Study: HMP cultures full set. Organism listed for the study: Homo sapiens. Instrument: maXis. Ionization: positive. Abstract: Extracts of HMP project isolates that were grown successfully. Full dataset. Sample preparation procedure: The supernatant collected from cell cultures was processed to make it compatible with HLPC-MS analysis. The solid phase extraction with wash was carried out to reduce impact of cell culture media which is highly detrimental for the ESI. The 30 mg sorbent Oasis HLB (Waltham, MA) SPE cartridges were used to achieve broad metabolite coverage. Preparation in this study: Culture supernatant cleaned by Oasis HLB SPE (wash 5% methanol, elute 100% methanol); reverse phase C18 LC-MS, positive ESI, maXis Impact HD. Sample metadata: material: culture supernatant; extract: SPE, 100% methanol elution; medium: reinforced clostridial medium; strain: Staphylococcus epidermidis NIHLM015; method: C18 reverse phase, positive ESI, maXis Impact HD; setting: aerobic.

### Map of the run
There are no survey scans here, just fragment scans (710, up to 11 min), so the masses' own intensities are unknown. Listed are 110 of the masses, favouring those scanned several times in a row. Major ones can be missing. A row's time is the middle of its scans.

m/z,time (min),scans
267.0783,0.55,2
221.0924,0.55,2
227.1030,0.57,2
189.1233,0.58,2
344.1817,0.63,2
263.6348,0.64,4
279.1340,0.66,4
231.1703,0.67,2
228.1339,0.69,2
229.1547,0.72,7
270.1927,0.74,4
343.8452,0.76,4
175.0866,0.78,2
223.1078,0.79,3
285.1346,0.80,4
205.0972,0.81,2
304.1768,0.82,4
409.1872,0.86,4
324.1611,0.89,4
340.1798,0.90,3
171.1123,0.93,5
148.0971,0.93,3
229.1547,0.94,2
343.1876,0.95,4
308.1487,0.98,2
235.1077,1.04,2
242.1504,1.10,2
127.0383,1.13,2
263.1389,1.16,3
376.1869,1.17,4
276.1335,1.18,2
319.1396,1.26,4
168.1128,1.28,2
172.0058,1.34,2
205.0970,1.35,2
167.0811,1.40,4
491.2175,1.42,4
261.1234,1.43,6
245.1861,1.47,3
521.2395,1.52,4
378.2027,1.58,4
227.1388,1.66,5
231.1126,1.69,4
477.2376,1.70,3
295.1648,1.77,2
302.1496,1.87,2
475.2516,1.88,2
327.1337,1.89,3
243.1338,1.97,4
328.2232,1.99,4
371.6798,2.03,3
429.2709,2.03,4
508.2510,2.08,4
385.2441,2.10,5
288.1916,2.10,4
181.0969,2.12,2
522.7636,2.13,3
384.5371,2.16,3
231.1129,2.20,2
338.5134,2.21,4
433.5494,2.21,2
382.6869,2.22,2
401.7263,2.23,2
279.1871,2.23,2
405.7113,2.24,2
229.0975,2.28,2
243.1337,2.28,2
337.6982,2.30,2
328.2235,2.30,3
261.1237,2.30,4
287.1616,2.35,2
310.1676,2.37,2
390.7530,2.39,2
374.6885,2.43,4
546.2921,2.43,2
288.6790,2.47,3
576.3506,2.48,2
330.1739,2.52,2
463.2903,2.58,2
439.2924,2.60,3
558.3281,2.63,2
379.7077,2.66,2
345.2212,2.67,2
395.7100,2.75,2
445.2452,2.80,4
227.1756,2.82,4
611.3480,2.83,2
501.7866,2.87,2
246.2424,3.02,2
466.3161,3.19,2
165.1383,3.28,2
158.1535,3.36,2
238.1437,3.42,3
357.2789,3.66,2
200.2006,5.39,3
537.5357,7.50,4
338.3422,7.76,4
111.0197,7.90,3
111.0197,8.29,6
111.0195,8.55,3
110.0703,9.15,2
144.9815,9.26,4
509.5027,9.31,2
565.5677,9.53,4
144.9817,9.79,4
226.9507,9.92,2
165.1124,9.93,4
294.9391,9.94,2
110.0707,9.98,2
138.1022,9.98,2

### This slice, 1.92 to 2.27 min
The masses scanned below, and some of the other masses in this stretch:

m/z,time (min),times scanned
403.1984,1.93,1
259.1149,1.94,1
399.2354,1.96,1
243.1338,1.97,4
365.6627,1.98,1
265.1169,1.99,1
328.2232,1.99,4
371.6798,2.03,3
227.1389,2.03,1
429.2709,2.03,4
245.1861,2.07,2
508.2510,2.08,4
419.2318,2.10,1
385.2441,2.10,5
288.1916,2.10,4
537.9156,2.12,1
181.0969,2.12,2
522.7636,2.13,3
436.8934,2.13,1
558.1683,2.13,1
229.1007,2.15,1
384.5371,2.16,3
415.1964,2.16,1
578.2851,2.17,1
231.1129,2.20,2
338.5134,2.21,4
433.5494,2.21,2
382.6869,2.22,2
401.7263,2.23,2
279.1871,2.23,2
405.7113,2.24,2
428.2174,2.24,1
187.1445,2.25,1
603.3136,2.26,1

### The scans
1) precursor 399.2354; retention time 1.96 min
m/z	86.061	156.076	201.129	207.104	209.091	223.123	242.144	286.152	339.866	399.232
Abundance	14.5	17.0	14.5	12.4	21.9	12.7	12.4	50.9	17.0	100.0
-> C17H31N6O5+; most likely C17H30N6O5 as [M+H]+. No structure assigned. A better scan would help confirm this. (p = 0.72)

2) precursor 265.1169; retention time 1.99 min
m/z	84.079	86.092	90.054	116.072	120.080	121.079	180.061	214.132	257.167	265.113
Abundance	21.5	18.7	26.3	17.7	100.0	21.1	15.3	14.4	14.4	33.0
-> The ion is C11H18N2NaO4+. This ion alone may not settle the call.

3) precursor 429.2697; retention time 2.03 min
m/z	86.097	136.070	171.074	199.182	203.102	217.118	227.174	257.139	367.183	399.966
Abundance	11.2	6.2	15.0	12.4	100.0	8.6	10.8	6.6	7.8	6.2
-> Ion formula probably C20H37N4O6+. (p = 0.58)

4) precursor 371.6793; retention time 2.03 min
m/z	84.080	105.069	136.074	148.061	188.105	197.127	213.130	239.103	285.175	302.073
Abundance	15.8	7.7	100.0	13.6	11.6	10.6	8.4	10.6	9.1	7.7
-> Small ions: 105.069 C8H9+, 84.080 C5H10N+. Often a marker: 84.080 (lysine or pipecolate immonium); isomers are possible. No formula scored well. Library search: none.

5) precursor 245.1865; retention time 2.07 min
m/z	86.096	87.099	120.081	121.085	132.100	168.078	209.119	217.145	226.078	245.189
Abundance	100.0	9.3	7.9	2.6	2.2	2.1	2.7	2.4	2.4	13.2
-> C12H25N2O3+; most likely C12H24N2O3 as [M+H]+. No structure assigned. (p = 0.86). Likely class: Carboxylic acids and derivatives. A better scan would help confirm this.
Ranked candidates for C12H24N2O3 [M+H]+: Leucylleucine, CC(C)CC(N)C(=O)NC(CC(C)C)C(=O)O (9%); H-Leu-Ile-OH, CCC(C)C(NC(=O)C(N)CC(C)C)C(=O)O (5%); something else (86%)

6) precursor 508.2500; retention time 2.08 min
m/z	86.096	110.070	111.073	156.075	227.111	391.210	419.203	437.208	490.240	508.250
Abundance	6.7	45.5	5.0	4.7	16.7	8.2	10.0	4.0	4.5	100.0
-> C22H34N7O7+; most likely C22H33N7O7 as [M+H]+. No structure assigned. (p = 0.89). Likely class: Polypeptides.
Ranked candidates for C22H33N7O7 [M+H]+: CCC(C)C(NC(=O)CNC(=O)C1CCC(=O)N1)C(=O)NC(Cc1cnc[nH]1)C(=O)NC(C)C(=O)O (in silico) (21%); something else (79%)

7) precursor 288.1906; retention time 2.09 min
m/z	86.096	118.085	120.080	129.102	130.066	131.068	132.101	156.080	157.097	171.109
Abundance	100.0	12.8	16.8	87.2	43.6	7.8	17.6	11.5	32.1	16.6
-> C13H26N3O4+; most likely C13H25N3O4 as [M+H]+. No structure assigned. A better scan would help confirm this. (p = 0.82).
Ranked candidates for C13H25N3O4 [M+H]+: Leu-Gly-Val, CC(C)CC(N)C(=O)NCC(=O)NC(C(=O)O)C(C)C (25%); Gly-Leu-Val, CC(C)CC(NC(=O)CN)C(=O)NC(C(=O)O)C(C)C (10%); Ile-Gly-Val, CCC(C)C(N)C(=O)NCC(=O)NC(C(=O)O)C(C)C (7%); something else (58%)

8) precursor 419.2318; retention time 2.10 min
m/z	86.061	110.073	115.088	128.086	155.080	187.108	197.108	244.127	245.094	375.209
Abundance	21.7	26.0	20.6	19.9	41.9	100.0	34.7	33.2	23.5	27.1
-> Small ions: 86.061 C4H8NO+. No formula scored well. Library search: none.

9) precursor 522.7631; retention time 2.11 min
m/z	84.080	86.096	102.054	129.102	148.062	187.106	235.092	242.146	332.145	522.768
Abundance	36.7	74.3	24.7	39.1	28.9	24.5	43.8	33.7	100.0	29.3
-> Small ions: 129.102 C6H13N2O+, 102.054 C4H8NO2+, 86.096 C5H12N+, 84.080 C5H10N+. Often a marker: 86.096 (leucine or isoleucine immonium), 84.080 (lysine or pipecolate immonium); isomers are possible. No formula scored well. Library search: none.

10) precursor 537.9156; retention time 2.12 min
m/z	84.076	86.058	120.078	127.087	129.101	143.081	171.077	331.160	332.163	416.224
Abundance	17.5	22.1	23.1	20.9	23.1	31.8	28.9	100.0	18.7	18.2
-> Small ions: 143.081 C6H11N2O2+, 127.087 C6H11N2O+. No formula scored well. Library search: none.

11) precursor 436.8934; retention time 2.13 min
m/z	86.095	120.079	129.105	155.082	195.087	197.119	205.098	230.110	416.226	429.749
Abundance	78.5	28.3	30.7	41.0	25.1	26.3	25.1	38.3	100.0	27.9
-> Small ions: 86.095 C5H12N+. Often a marker: 86.095 (leucine or isoleucine immonium); isomers are possible. No formula scored well. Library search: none.

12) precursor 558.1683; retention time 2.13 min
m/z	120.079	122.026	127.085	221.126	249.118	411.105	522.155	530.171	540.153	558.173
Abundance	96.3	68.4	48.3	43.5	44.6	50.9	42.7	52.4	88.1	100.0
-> Mass differences fit CO to 530.171. No formula scored well. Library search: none.

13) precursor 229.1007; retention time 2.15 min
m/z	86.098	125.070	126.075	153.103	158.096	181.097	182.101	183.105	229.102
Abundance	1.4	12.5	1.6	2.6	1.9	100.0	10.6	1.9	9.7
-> Mass differences fit CH4S to 181.097. Tentatively cyclo(methionylpropyl), CSCCC1NC(=O)C2CCCN2C1=O or a related isomer (C10H16N2O2S, [M+H]+). (p = 0.60)

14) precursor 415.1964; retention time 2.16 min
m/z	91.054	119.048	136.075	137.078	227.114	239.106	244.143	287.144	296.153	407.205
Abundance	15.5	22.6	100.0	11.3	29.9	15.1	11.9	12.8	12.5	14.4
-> C21H27N4O5+; most likely C21H26N4O5 as [M+H]+. No structure assigned. A better scan would help confirm this. (p = 0.74)

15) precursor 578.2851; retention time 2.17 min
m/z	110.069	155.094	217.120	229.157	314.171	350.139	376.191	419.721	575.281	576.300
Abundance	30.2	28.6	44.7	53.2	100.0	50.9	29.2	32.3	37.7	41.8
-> C24H44N5O9S+; most likely C24H43N5O9S as [M+H]+. No structure assigned. (p = 0.81).
Ranked candidates for C24H43N5O9S [M+H]+: CC(C)CC(NC(=O)C1CCCN1C(=O)C(CCS(C)=O)NC(=O)C(NC(=O)C(N)C(C)O)C(C)O)C(=O)O (in silico) (7%); CCC(C)C(NC(=O)C1CCCN1C(=O)C(CCS(C)=O)NC(=O)C(NC(=O)C(N)C(C)O)C(C)O)C(=O)O (in silico) (3%); something else (90%)

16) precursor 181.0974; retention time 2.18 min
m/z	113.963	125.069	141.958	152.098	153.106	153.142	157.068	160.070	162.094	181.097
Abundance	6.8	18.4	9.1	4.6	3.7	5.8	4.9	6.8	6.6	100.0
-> Ion formula probably C9H13N2O2+. May be an in-source fragment.

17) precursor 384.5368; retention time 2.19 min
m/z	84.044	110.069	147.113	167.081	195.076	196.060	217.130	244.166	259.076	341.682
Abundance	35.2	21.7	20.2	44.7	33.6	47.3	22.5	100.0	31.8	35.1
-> Small ions: 84.044 C4H6NO+. Often a marker: 84.044 (glutamate or glutamine fragment); isomers are possible. No formula scored well. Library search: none.

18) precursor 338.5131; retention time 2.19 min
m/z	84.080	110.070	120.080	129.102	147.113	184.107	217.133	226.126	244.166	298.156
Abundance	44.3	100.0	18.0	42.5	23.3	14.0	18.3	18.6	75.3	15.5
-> Small ions: 84.080 C5H10N+. Often a marker: 84.080 (lysine or pipecolate immonium); isomers are possible. No formula scored well. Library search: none.

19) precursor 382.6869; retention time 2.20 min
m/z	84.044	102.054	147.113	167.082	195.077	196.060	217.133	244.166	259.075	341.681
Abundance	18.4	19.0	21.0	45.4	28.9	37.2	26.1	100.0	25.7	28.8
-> Small ions: 102.054 C4H8NO2+. No formula scored well. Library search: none.

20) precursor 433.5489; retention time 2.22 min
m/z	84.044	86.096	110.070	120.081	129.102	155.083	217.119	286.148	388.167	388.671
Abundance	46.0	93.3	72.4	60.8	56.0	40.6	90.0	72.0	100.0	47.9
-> Small ions: 129.102 C6H13N2O+, 86.096 C5H12N+, 84.044 C4H6NO+. Often a marker: 86.096 (leucine or isoleucine immonium), 84.044 (glutamate or glutamine fragment); isomers are possible. No formula scored well. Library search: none.

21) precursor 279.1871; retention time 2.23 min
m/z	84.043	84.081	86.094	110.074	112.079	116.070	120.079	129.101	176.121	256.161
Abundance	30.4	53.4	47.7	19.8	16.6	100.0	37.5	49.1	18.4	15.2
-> Ion formula probably C19H23N2+. A better scan would help confirm this. Some main peaks are unassigned, so the spectrum may be mixed.

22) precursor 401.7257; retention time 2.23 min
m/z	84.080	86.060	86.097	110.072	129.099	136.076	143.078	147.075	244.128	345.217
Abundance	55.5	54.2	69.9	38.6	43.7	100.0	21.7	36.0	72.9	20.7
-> Small ions: 147.075 C5H11N2O3+, 86.097 C5H12N+, 86.060 C4H8NO+, 84.080 C5H10N+. Often a marker: 86.097 (leucine or isoleucine immonium), 84.080 (lysine or pipecolate immonium); isomers are possible. No formula scored well. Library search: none.

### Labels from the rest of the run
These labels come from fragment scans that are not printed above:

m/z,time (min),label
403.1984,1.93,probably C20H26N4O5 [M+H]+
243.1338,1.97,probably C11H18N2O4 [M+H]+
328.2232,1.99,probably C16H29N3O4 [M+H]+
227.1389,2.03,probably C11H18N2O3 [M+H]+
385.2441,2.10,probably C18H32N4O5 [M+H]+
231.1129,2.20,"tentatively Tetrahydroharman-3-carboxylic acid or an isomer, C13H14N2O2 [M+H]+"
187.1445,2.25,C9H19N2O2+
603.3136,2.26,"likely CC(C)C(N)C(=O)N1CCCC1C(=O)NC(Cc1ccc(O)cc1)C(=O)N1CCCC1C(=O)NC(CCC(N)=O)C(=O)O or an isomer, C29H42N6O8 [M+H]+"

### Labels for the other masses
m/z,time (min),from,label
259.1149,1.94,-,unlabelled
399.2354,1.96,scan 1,probably C17H30N6O5 [M+H]+
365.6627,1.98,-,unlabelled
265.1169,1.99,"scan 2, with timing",probably [M+Na]+ of the molecule that gives 243.1338 (C11H18N2O4)
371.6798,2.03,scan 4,unlabelled
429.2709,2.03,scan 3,tentatively C20H37N4O6+
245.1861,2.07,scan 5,probably C12H24N2O3 [M+H]+
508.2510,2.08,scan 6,probably C22H33N7O7 [M+H]+
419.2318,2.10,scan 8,unlabelled
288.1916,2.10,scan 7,probably C13H25N3O4 [M+H]+
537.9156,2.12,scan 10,unlabelled
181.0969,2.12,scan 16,tentatively C9H13N2O2+
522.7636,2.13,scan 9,unlabelled
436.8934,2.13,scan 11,unlabelled
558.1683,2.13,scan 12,unlabelled
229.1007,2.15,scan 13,"tentatively cyclo(methionylpropyl) or an isomer, C10H16N2O2S [M+H]+"
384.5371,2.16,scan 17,unlabelled
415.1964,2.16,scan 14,probably C21H26N4O5 [M+H]+
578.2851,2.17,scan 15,probably C24H43N5O9S [M+H]+
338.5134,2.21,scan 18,unlabelled
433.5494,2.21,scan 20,unlabelled
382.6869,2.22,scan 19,unlabelled
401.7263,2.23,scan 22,unlabelled
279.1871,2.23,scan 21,tentatively C19H23N2+ (the spectrum may be mixed)
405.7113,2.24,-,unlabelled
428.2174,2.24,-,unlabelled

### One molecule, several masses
- At 1.97 min, 2 masses probably come from one molecule, C11H18N2O4: 243.1338 [M+H]+ and 265.1169 [M+Na]+.